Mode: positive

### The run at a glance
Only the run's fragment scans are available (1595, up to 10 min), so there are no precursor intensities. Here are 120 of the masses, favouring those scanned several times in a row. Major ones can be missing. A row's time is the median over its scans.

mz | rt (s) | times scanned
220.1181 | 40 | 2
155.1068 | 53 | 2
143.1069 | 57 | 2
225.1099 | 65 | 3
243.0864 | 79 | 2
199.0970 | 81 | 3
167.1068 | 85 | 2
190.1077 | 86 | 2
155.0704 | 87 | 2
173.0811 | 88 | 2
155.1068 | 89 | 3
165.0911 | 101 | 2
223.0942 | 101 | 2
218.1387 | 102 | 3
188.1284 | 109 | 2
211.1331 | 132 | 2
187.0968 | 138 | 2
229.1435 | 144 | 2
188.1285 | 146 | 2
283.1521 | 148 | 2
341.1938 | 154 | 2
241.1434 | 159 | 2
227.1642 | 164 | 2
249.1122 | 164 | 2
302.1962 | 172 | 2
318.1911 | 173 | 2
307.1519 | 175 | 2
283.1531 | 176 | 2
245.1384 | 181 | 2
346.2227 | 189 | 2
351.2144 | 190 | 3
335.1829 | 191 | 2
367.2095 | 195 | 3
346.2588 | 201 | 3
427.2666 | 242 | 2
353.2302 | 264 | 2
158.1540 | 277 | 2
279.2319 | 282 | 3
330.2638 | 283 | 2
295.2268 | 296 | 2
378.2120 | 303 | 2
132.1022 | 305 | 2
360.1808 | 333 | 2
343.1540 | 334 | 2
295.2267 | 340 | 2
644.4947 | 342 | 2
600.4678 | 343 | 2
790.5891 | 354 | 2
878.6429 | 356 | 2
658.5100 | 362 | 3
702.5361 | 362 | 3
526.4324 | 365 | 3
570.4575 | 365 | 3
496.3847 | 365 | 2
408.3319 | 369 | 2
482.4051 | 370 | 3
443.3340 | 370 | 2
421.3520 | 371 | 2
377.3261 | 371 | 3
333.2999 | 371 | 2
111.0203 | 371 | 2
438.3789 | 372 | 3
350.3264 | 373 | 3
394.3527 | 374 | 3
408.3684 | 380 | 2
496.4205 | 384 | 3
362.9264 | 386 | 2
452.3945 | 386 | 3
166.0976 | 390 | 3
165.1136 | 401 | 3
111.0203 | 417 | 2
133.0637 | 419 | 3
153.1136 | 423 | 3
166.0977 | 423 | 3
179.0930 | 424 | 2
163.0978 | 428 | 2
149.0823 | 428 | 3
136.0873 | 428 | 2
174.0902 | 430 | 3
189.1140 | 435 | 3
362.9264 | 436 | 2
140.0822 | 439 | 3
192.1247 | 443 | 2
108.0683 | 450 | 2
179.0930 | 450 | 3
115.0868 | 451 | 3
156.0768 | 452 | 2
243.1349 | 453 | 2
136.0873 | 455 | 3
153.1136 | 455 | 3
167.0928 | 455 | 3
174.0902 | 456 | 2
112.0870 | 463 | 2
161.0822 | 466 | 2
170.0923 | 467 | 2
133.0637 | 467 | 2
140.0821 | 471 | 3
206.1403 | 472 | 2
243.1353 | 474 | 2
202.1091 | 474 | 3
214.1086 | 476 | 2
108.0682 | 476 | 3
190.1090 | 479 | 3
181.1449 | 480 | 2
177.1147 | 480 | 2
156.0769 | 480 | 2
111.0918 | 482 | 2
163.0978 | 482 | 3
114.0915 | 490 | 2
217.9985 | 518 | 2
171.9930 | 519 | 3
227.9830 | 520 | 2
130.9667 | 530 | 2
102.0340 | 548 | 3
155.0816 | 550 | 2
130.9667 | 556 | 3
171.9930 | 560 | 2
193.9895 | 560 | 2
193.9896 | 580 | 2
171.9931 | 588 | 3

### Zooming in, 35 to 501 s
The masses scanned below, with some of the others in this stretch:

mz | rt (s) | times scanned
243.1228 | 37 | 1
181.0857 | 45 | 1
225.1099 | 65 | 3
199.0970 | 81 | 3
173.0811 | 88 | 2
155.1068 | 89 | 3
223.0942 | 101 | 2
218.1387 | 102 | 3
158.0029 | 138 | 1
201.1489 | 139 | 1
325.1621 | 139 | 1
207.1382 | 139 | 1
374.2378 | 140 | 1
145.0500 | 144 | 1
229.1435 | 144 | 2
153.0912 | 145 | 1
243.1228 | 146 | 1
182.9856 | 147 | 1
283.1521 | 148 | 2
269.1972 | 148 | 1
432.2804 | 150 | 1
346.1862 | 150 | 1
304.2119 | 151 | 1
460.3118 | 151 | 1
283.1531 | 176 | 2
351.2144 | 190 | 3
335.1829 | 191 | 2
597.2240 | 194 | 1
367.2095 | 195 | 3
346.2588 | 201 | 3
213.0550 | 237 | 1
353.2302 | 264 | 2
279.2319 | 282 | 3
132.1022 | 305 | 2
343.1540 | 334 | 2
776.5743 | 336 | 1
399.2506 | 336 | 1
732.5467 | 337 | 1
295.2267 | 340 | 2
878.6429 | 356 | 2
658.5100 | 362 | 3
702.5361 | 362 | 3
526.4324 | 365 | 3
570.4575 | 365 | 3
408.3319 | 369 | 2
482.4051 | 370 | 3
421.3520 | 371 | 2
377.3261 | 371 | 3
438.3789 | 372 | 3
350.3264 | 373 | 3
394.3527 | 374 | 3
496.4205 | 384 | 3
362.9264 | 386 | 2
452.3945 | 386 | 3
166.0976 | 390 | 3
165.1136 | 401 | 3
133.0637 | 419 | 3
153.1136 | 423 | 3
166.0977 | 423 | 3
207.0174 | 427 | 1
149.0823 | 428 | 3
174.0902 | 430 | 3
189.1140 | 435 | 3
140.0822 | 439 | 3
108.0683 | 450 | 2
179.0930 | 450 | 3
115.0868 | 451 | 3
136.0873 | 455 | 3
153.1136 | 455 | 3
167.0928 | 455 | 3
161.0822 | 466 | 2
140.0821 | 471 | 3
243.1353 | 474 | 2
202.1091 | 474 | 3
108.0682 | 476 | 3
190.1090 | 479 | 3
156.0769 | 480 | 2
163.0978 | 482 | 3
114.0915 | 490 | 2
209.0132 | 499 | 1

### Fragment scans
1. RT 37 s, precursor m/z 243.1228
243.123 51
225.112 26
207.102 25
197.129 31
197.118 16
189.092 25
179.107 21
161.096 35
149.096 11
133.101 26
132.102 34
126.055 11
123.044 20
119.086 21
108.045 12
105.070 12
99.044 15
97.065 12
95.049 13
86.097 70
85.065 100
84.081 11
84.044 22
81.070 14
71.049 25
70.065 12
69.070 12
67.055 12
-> Neutral losses: H2O to 225.112, 2 H2O to 207.102, 3 H2O to 189.092, CH2O2 + H2O to 179.107. Low-mass fragments fit 149.096 C10H13O+, 133.101 C10H13+, 132.102 C6H14NO2+, 123.044 C7H7O2+, 119.086 C9H11+, 108.045 C6H6NO+, 105.070 C8H9+, 99.044 C5H7O2+, 97.065 C6H9O+, 95.049 C6H7O+, 86.097 C5H12N+, 85.065 C5H9O+, 84.081 C5H10N+, 84.044 C4H6NO+, 81.070 C6H9+, 71.049 C4H7O+, 70.065 C4H8N+, 69.070 C5H9+, 67.055 C5H7+. Possible markers: 86.097 (leucine or isoleucine immonium), 84.044 (glutamate or glutamine fragment).

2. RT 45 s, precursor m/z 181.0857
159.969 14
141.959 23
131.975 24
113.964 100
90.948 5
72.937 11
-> Ion formula probably C10H13O3+. Much of the strong signal is not assigned to this ion.

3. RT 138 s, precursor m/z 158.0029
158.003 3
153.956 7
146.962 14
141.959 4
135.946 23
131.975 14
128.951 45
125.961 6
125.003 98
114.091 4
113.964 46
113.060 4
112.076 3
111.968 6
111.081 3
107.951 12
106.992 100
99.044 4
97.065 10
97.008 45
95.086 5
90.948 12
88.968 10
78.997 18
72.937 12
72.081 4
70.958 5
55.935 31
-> Likely iron adduct ion: FeC5H10O2+. This scan alone may not settle the call.

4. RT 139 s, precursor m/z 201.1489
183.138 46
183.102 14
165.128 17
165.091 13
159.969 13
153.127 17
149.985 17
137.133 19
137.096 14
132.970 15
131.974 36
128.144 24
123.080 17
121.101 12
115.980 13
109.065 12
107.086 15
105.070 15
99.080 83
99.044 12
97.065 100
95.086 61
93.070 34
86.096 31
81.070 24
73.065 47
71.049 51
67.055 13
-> Neutral losses: H2O to 183.138, 2 H2O to 165.128, CH2O2 + H2O to 137.133. Low-mass fragments fit 153.127 C10H17O+, 137.133 C10H17+, 128.144 C8H18N+, 99.080 C6H11O+, 99.044 C5H7O2+, 97.065 C6H9O+, 95.086 C7H11+, 81.070 C6H9+, 73.065 C4H9O+, 71.049 C4H7O+, 67.055 C5H7+.

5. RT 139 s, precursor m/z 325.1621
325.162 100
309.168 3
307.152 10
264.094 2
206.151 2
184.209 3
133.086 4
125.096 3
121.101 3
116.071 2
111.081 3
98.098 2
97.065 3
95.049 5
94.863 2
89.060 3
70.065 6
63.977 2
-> Neutral losses: H2O to 307.152. Low-mass fragments fit 133.086 C6H13O3+, 125.096 C8H13O+, 121.101 C9H13+, 116.071 C5H10NO2+, 111.081 C7H11O+, 97.065 C6H9O+, 95.049 C6H7O+, 89.060 C4H9O2+, 70.065 C4H8N+. Possible markers: 133.086 (polyethylene glycol unit), 89.060 (polyethylene glycol unit), 70.065 (proline immonium).

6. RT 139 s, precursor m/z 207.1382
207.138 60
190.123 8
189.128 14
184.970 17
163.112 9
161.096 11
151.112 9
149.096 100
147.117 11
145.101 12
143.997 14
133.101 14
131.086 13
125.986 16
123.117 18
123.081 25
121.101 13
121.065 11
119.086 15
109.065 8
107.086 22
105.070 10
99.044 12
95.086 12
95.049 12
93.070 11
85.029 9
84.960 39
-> Likely formula C13H18O2 ([M+H]+, ion C13H19O2+).
Peaks:
207.138 = precursor
189.128 = C13H17O+ loss of H2O
163.112 = C11H15O+ loss of C2H4O
161.096 = C11H13O+ loss of C2H6O
151.112 = C10H15O+ loss of C3H4O
149.096 = C10H13O+ loss of C3H6O
147.117 = C11H15+ loss of C2H4O2
145.101 = C11H13+ loss of C2H6O2
133.101 = C10H13+ loss of C3H6O2
131.086 = C10H11+ loss of C3H8O2
123.117 = C9H15+ loss of C4H4O2
123.081 = C8H11O+ loss of C5H8O
121.101 = C9H13+ loss of C4H6O2
121.065 = C8H9O+ loss of C5H10O
119.086 = C9H11+ loss of C4H8O2
109.065 = C7H9O+ loss of C6H10O
107.086 = C8H11+ loss of C5H8O2
105.070 = C8H9+ loss of C5H10O2
99.044 = C5H7O2+ loss of C8H12
95.086 = C7H11+ loss of C6H8O2
95.049 = C6H7O+ loss of C7H12O
93.070 = C7H9+ loss of C6H10O2
85.029 = C4H5O2+ loss of C9H14
Chance of each structure for C13H18O2 [M+H]+:
7% 3,5,5-trimethyl-4-[(E)-3-oxobut-1-enyl]cyclohex-3-en-1-one, CC(=O)C=CC1=C(C)CC(=O)CC1(C)C
3% 4-Oxo-b-ionone, CC(=O)C=CC1=C(C)C(=O)CCC1(C)C
90% something else

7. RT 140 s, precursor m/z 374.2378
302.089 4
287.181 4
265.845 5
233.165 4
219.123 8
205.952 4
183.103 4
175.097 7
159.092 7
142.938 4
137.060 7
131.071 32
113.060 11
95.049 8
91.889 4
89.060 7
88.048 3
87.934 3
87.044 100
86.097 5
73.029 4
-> Ion formula probably C15H36NO9+.
Peaks:
175.097 = C8H15O4+
137.060 = C8H9O2+
131.071 = C6H11O3+
113.060 = C6H9O2+
95.049 = C6H7O+
89.060 = C4H9O2+
87.044 = C4H7O2+
73.029 = C3H5O2+
Chance of each structure for C15H32O9 [M+NH4]+:
41% COC(O)COCCOCCOCCOCCOCCOCCO
59% something else

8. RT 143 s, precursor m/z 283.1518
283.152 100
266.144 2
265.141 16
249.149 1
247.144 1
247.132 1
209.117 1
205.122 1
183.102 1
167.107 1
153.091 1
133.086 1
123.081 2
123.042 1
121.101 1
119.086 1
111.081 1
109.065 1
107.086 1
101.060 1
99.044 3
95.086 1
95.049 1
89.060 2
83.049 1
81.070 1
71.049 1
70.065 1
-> Likely formula C13H24O5 ([M+Na]+, ion C13H24NaO5+). This scan alone may not settle the call.
Peaks:
283.152 = precursor
265.141 = C13H22NaO4+ loss of H2O
209.117 = C12H17O3+
205.122 = C13H17O2+
183.102 = C10H15O3+
167.107 = C10H15O2+
153.091 = C9H13O2+
133.086 = C6H13O3+ loss of C7H11NaO2
123.081 = C8H11O+
123.042 = C5H8NaO2+ loss of C8H16O3
121.101 = C9H13+
119.086 = C9H11+
111.081 = C7H11O+ loss of C6H13NaO4
109.065 = C7H9O+
107.086 = C8H11+
101.060 = C5H9O2+ loss of C8H15NaO3
99.044 = C5H7O2+ loss of C8H17NaO3
95.086 = C7H11+ loss of C6H13NaO5
95.049 = C6H7O+
89.060 = C4H9O2+ loss of C9H15NaO3
83.049 = C5H7O+
81.070 = C6H9+
71.049 = C4H7O+

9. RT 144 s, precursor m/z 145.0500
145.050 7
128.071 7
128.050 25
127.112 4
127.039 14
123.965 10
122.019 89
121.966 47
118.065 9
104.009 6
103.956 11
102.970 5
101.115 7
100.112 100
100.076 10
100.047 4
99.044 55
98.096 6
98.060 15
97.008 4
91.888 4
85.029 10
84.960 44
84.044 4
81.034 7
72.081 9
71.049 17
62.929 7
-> Ion formula C6H9O4+; adduct and structure open. Much of the strong signal is not assigned to this ion.

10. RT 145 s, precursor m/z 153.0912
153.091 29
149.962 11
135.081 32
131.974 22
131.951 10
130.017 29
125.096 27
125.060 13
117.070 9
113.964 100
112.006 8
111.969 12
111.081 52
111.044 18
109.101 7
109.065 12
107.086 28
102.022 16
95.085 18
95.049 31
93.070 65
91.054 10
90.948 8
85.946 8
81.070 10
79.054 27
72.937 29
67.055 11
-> Likely formula C9H12O2 ([M+H]+, ion C9H13O2+).
Peaks:
153.091 = precursor
135.081 = C9H11O+ loss of H2O
125.096 = C8H13O+ loss of CO
125.060 = C7H9O2+ loss of C2H4
117.070 = C9H9+ loss of 2 H2O
111.081 = C7H11O+ loss of C2H2O
111.044 = C6H7O2+ loss of C3H6
109.101 = C8H13+ loss of CO2
109.065 = C7H9O+ loss of C2H4O
107.086 = C8H11+ loss of CH2O2
95.085 = C7H11+ loss of C2H2O2
95.049 = C6H7O+ loss of C3H6O
93.070 = C7H9+ loss of C2H4O2
91.054 = C7H7+ loss of C2H6O2
81.070 = C6H9+ loss of C3H4O2
79.054 = C6H7+ loss of C3H6O2
67.055 = C5H7+ loss of C4H6O2

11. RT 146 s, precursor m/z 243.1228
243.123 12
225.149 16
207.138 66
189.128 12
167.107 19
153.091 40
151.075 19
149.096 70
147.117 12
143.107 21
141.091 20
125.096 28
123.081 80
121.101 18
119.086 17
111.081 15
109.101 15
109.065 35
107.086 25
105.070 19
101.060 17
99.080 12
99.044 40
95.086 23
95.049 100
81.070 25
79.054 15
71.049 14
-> Likely formula C12H18O5 ([M+H]+, ion C12H19O5+).
Peaks:
243.123 = precursor
167.107 = C10H15O2+ loss of C2H4O3
153.091 = C9H13O2+ loss of C3H6O3
151.075 = C9H11O2+ loss of C3H8O3
149.096 = C10H13O+ loss of C2H6O4
147.117 = C11H15+ loss of CH4O5
143.107 = C8H15O2+ loss of C4H4O3
141.091 = C8H13O2+ loss of C4H6O3
125.096 = C8H13O+ loss of C4H6O4
123.081 = C8H11O+ loss of C4H8O4
121.101 = C9H13+ loss of C3H6O5
119.086 = C9H11+ loss of C3H8O5
111.081 = C7H11O+ loss of C5H8O4
109.101 = C8H13+ loss of C4H6O5
109.065 = C7H9O+ loss of C5H10O4
107.086 = C8H11+ loss of C4H8O5
105.070 = C8H9+ loss of C4H10O5
101.060 = C5H9O2+ loss of C7H10O3
99.080 = C6H11O+ loss of C6H8O4
99.044 = C5H7O2+ loss of C7H12O3
95.086 = C7H11+ loss of C5H8O5
95.049 = C6H7O+ loss of C6H12O4
81.070 = C6H9+ loss of C6H10O5
79.054 = C6H7+ loss of C6H12O5
71.049 = C4H7O+ loss of C8H12O4

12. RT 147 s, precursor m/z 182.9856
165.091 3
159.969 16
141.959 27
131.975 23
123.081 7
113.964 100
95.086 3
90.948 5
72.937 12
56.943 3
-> Likely inorganic or metal-containing ion.

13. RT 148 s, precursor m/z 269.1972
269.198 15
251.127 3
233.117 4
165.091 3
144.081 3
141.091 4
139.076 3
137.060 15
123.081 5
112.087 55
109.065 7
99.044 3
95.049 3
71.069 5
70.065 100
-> Ion formula probably C13H25N4O2+.
Peaks:
269.198 = precursor
141.091 = C8H13O2+ loss of C5H12N4
137.060 = C8H9O2+ loss of C5H16N4
123.081 = C8H11O+ loss of C5H14N4O
112.087 = C5H10N3+ loss of C8H15NO2
109.065 = C7H9O+ loss of C6H16N4O
70.065 = C4H8N+ loss of C9H17N3O2

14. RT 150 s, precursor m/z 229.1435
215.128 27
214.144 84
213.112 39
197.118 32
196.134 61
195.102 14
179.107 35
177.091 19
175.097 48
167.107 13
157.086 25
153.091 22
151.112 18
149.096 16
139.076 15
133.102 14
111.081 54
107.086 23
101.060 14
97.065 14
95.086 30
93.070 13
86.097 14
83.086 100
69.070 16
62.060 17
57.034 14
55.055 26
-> Neutral losses: CH4O to 197.118, C6H10O4 to 83.086. Low-mass fragments fit 167.107 C10H15O2+, 157.086 C8H13O3+, 151.112 C10H15O+, 139.076 C8H11O2+, 111.081 C7H11O+, 107.086 C8H11+, 101.060 C5H9O2+, 97.065 C6H9O+, 95.086 C7H11+, 93.070 C7H9+, 86.097 C5H12N+, 83.086 C6H11+, 69.070 C5H9+, 62.060 C2H8NO+, 57.034 C3H5O+, 55.055 C4H7+.

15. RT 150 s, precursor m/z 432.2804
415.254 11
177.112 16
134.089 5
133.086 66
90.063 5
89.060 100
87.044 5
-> [M+NH4]+ of C18H38O10, probably Nonaethylene glycol, OCCOCCOCCOCCOCCOCCOCCOCCOCCO. Likely class: Organooxygen compounds.
Peaks:
415.254 = C18H39O10+ loss of NH3
177.112 = C8H17O4+ (*CCOCCOCCOCCO)
133.086 = C6H13O3+ (*CCOCCOCCO)
89.060 = C4H9O2+ (*CCOCCO)
87.044 = C4H7O2+
Chance of each structure for C18H38O10 [M+NH4]+:
88% Nonaethylene glycol, OCCOCCOCCOCCOCCOCCOCCOCCOCCO
12% something else

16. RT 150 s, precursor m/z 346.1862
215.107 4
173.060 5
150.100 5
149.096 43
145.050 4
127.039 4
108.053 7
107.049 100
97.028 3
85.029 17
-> [M+NH4]+ of C16H24O7; a weak lead is Rhododendrin, CC(CCc1ccc(O)cc1)OC1OC(CO)C(O)C(O)C1O or something close to it. Likely class: Fatty Acyls.
Peaks:
215.107 = C14H15O2+
173.060 = C11H9O2+
149.096 = C10H13O+ loss of C6H15NO6
145.050 = C6H9O4+
127.039 = C6H7O3+
107.049 = C7H7O+
85.029 = C4H5O2+

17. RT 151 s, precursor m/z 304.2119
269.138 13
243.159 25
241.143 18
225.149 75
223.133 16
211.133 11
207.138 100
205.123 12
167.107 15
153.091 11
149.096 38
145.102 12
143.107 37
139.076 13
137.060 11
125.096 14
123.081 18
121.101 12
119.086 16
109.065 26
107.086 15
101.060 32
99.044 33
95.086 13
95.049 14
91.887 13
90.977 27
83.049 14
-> Likely formula C15H26O5 ([M+NH4]+, ion C15H30NO5+). This scan alone may not settle the call.
Peaks:
243.159 = C13H23O4+ loss of C2H7NO
241.143 = C13H21O4+
225.149 = C13H21O3+
223.133 = C13H19O3+
211.133 = C12H19O3+
207.138 = C13H19O2+
205.123 = C13H17O2+
167.107 = C10H15O2+
153.091 = C9H13O2+
149.096 = C10H13O+
145.102 = C11H13+
143.107 = C8H15O2+ loss of C7H15NO3
139.076 = C8H11O2+
137.060 = C8H9O2+
125.096 = C8H13O+ loss of C7H17NO4
123.081 = C8H11O+
121.101 = C9H13+
119.086 = C9H11+
109.065 = C7H9O+
107.086 = C8H11+
101.060 = C5H9O2+
99.044 = C5H7O2+
95.086 = C7H11+
95.049 = C6H7O+
83.049 = C5H7O+

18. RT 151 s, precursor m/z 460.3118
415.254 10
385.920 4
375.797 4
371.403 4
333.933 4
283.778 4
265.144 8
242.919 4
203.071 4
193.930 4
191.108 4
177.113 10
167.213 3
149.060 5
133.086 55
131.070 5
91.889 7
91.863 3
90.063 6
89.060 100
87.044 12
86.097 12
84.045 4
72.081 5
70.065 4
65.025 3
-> Likely formula C20H42O10 ([M+NH4]+, ion C20H46NO10+). Likely class: Organooxygen compounds.
Peaks:
415.254 = C18H39O10+ loss of C2H7N
177.113 = C8H17O4+
149.060 = C9H9O2+
133.086 = C6H13O3+
131.070 = C6H11O3+
89.060 = C4H9O2+
87.044 = C4H7O2+

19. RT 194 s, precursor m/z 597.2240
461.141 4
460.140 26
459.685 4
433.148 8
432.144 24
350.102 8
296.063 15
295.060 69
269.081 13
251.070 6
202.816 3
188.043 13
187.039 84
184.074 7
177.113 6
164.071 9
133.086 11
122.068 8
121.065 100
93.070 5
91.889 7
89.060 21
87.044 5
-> [M+H]+ of C34H32N2O8; best candidate, uncertain: Cannabisin B, O=C(NCCc1ccc(O)cc1)C1=Cc2cc(O)c(O)cc2C(c2ccc(O)c(O)c2)C1C(=O)NCCc1ccc(O)cc1.
Peaks:
460.140 = C26H22NO7+ loss of C8H11NO
432.144 = C25H22NO6+ loss of C9H11NO2
350.102 = C20H16NO5+
295.060 = C17H11O5+
269.081 = C16H13O4+
251.070 = C16H11O3+
187.039 = C11H7O3+
164.071 = C9H10NO2+
121.065 = C8H9O+
93.070 = C7H9+
87.044 = C4H7O2+
Chance of each structure for C34H32N2O8 [M+H]+:
50% Cannabisin B, O=C(NCCc1ccc(O)cc1)C1=Cc2cc(O)c(O)cc2C(c2ccc(O)c(O)c2)C1C(=O)NCCc1ccc(O)cc1
5% O=C(C=C1c2ccc(O)c(O)c2C(c2ccc(O)c(O)c2)C1C(=O)NCCc1ccc(O)cc1)NCCc1ccc(O)cc1
4% O=C(C=C1c2cc(O)c(O)cc2C(c2ccc(O)c(O)c2)C1C(=O)NCCc1ccc(O)cc1)NCCc1ccc(O)cc1
3% O=C(NCCc1ccc(O)cc1)C1C(=Cc2ccc(O)c(O)c2)C(=O)N(CCc2ccc(O)cc2)C1c1ccc(O)c(O)c1
38% something else

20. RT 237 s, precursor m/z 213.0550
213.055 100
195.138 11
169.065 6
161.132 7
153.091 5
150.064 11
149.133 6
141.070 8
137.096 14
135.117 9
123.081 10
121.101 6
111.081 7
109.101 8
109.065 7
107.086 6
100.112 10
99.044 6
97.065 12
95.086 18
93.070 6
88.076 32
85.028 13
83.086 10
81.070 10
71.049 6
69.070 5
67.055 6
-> Neutral losses: CO2 to 169.065. Low-mass fragments fit 141.070 C11H9+, 88.076 C4H10NO+, 71.049 C4H7O+.

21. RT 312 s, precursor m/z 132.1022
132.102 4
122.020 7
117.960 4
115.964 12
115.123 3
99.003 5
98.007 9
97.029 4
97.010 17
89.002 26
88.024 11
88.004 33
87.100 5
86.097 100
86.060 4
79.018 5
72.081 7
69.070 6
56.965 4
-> Likely formula C6H13NO2 ([M+H]+, ion C6H14NO2+). Likely class: Carboxylic acids and derivatives.
Peaks:
132.102 = precursor
86.097 = C5H12N+ loss of CH2O2
72.081 = C4H10N+ loss of C2H4O2
69.070 = C5H9+ loss of CH5NO2
Chance of each structure for C6H13NO2 [M+H]+:
13% Leucine, CC(C)CC(N)C(=O)O
6% Isoleucine, CCC(C)C(N)C(=O)O
4% Norleucine, CCCCC(N)C(=O)O
77% something else

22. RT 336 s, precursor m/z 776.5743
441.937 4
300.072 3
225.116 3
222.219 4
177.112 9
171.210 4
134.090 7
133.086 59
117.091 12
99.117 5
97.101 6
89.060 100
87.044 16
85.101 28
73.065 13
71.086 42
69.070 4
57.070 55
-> Likely formula C38H78O14 ([M+NH4]+, ion C38H82NO14+). Likely class: Organooxygen compounds.
Peaks:
177.112 = C8H17O4+
133.086 = C6H13O3+
117.091 = C6H13O2+
99.117 = C7H15+
97.101 = C7H13+
89.060 = C4H9O2+
87.044 = C4H7O2+
85.101 = C6H13+
73.065 = C4H9O+
71.086 = C5H11+
57.070 = C4H9+
Chance of each structure for C38H78O14 [M+NH4]+:
47% CCCCCCCCCCCCOCCOCCOCCOCCOCCOCCOCCOCCOCCOCCOCCOCCOCCO
53% something else

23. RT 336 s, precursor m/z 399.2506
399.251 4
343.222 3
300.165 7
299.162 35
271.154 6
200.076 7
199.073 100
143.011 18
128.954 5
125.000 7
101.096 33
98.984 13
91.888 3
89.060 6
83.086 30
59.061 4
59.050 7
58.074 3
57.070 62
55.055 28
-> [M+H]+ of C18H39O7P: Tri(butoxyethyl)phosphate, CCCCOCCOP(=O)(OCCOCCCC)OCCOCCCC. Likely class: Organic phosphoric acids and derivatives.
Peaks:
399.251 = precursor
299.162 = C12H28O6P+ (*OP(=O)(OCCOCCCC)OCCOCCCC)
199.073 = C6H16O5P+
143.011 = C2H8O5P+
125.000 = C2H6O4P+
101.096 = C6H13O+ (*CCOCCCC)
98.984 = H4O4P+
89.060 = C4H9O2+
83.086 = C6H11+
59.050 = C3H7O+
57.070 = C4H9+ (*CCCC)
55.055 = C4H7+
Chance of each structure for C18H39O7P [M+H]+:
95% Tri(butoxyethyl)phosphate, CCCCOCCOP(=O)(OCCOCCCC)OCCOCCCC
5% something else

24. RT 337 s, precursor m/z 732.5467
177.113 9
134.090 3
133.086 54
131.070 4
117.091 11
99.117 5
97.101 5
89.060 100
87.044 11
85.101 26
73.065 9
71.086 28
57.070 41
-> Likely formula C36H74O13 ([M+NH4]+, ion C36H78NO13+). Likely class: Organooxygen compounds.
Peaks:
177.113 = C8H17O4+
133.086 = C6H13O3+
131.070 = C6H11O3+
117.091 = C6H13O2+
99.117 = C7H15+
97.101 = C7H13+
89.060 = C4H9O2+
87.044 = C4H7O2+
85.101 = C6H13+
73.065 = C4H9O+
71.086 = C5H11+
57.070 = C4H9+
Chance of each structure for C36H74O13 [M+NH4]+:
46% CCCCCCCCCCCCOCCOCCOCCOCCOCCOCCOCCOCCOCCOCCOCCOCCO
54% something else

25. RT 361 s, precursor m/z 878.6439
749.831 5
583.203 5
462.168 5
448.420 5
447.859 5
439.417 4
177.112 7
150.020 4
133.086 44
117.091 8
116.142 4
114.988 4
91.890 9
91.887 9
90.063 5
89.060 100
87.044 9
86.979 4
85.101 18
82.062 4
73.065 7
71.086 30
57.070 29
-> [M+NH4]+ of C43H88O16; a weak lead is CCCCCCCCCCCCCOCCOCCOCCOCCOCCOCCOCCOCCOCCOCCOCCOCCOCCOCCOCCO or something close to it.
Peaks:
177.112 = C8H17O4+
150.020 = C7H4NO3+
133.086 = C6H13O3+
117.091 = C6H13O2+
89.060 = C4H9O2+
87.044 = C4H7O2+
85.101 = C6H13+
73.065 = C4H9O+
71.086 = C5H11+
57.070 = C4H9+
Chance of each structure for C43H88O16 [M+NH4]+:
28% CCCCCCCCCCCCCOCCOCCOCCOCCOCCOCCOCCOCCOCCOCCOCCOCCOCCOCCOCCO
7% CC(C)CCCCCCCCCCOCCOCCOCCOCCOCCOCCOCCOCCOCCOCCOCCOCCOCCOCCOCCO
65% something else

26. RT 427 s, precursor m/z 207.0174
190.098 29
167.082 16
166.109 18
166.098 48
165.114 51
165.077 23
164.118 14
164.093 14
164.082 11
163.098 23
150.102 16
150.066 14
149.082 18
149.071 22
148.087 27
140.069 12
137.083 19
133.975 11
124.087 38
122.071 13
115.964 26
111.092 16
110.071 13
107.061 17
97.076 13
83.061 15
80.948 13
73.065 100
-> Low-mass fragments fit 83.061 C4H7N2+.

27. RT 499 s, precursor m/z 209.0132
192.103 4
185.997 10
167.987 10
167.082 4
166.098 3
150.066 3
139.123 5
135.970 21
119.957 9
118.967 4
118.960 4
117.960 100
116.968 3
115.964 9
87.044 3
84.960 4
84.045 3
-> Likely inorganic or metal-containing ion.

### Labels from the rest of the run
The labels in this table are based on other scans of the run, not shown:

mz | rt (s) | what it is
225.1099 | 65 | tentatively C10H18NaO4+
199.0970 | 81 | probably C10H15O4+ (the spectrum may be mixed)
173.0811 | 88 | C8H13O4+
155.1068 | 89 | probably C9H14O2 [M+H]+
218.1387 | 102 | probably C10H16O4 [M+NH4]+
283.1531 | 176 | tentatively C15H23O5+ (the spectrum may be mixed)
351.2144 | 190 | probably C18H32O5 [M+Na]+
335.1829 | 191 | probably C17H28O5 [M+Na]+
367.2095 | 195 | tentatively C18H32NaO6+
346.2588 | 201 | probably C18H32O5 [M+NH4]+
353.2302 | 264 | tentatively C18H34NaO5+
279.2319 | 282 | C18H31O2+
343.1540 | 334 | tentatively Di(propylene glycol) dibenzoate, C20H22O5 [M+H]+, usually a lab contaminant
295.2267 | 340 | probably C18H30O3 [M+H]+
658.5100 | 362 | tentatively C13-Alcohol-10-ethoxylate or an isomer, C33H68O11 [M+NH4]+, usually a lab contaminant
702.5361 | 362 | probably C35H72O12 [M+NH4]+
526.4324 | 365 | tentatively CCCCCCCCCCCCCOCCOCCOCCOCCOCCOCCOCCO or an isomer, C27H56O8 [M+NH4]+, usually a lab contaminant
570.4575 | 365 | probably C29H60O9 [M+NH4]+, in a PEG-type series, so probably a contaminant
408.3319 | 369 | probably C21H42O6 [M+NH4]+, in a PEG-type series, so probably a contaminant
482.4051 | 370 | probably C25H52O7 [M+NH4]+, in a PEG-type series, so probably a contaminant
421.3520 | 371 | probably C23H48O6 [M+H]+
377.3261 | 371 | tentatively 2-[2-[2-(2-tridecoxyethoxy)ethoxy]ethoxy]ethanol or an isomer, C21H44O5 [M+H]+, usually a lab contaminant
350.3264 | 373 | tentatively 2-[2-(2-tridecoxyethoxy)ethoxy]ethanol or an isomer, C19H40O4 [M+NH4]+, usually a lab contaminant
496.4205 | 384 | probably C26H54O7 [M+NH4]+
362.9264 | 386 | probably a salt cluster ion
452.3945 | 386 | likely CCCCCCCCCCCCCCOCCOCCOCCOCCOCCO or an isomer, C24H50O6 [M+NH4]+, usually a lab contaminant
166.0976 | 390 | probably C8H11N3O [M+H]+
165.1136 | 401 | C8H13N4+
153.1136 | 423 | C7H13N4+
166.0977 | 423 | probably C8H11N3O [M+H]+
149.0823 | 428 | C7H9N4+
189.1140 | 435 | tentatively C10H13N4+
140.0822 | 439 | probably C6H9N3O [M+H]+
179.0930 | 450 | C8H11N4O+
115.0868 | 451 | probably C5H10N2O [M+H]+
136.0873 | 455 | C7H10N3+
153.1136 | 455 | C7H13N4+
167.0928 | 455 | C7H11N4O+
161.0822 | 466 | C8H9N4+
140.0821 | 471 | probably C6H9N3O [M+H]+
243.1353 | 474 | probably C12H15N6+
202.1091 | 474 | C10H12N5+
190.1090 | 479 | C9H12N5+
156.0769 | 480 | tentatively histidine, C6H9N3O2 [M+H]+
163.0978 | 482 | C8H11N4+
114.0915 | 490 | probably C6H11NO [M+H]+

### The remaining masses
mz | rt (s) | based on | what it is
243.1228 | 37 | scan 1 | no label
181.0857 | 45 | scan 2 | tentatively C10H13O3+ (the spectrum may be mixed)
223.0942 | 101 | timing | probably [M+Na]+ of the molecule that gives 218.1387 (C10H16O4)
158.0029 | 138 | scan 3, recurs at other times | probably an iron adduct ion (perhaps background, or a peak's tail)
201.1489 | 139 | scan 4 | no label
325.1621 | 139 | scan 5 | no label
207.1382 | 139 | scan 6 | probably C13H18O2 [M+H]+
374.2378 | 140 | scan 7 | tentatively C15H36NO9+
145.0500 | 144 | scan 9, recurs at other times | probably C6H9O4+ (the spectrum may be mixed) (perhaps background, or a peak's tail)
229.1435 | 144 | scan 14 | no label
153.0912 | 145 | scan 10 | probably C9H12O2 [M+H]+
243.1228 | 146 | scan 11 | probably C12H18O5 [M+H]+
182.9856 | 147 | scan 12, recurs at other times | probably an inorganic or metal-containing ion (perhaps background, or a peak's tail)
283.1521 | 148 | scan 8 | probably C13H24O5 [M+Na]+
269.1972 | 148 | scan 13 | tentatively C13H25N4O2+
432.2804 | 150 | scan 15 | likely Nonaethylene glycol, C18H38O10 [M+NH4]+, usually a lab contaminant
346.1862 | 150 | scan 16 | tentatively Rhododendrin or an isomer, C16H24O7 [M+NH4]+
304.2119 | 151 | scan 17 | probably C15H26O5 [M+NH4]+
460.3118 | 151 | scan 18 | probably C20H42O10 [M+NH4]+
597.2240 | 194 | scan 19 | tentatively Cannabisin B, C34H32N2O8 [M+H]+
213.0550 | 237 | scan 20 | no label
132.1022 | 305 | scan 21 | probably C6H13NO2 [M+H]+
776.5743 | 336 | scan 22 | probably C38H78O14 [M+NH4]+, in a PEG-type series, so probably a contaminant
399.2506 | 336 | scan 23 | Tri(butoxyethyl)phosphate, C18H39O7P [M+H]+, usually a lab contaminant
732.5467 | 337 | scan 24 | probably C36H74O13 [M+NH4]+, in a PEG-type series, so probably a contaminant
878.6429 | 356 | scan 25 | tentatively CCCCCCCCCCCCCOCCOCCOCCOCCOCCOCCOCCOCCOCCOCCOCCOCCOCCOCCOCCO or an isomer, C43H88O16 [M+NH4]+, usually a lab contaminant
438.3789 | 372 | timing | probably [M+NH4]+ of the molecule that gives 421.3520 (C23H48O6)
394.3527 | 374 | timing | probably [M+NH4]+ of the molecule that gives 377.3261 (C21H44O5), usually a lab contaminant
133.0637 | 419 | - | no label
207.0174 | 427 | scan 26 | no label
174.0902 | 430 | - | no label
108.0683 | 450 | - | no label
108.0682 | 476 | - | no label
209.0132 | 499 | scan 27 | probably an inorganic or metal-containing ion

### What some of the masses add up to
- At 102 s, 2 masses probably come from one molecule, C10H16O4: 218.1387 [M+NH4]+ and 223.0942 [M+Na]+.
- At 371 s, 2 masses probably come from one molecule, C23H48O6: 421.3520 [M+H]+ and 438.3789 [M+NH4]+.
- At 371 s, 2 masses probably come from one molecule, tentatively 2-[2-[2-(2-tridecoxyethoxy)ethoxy]ethoxy]ethanol or an isomer (C21H44O5), usually a lab contaminant: 377.3261 [M+H]+ and 394.3527 [M+NH4]+.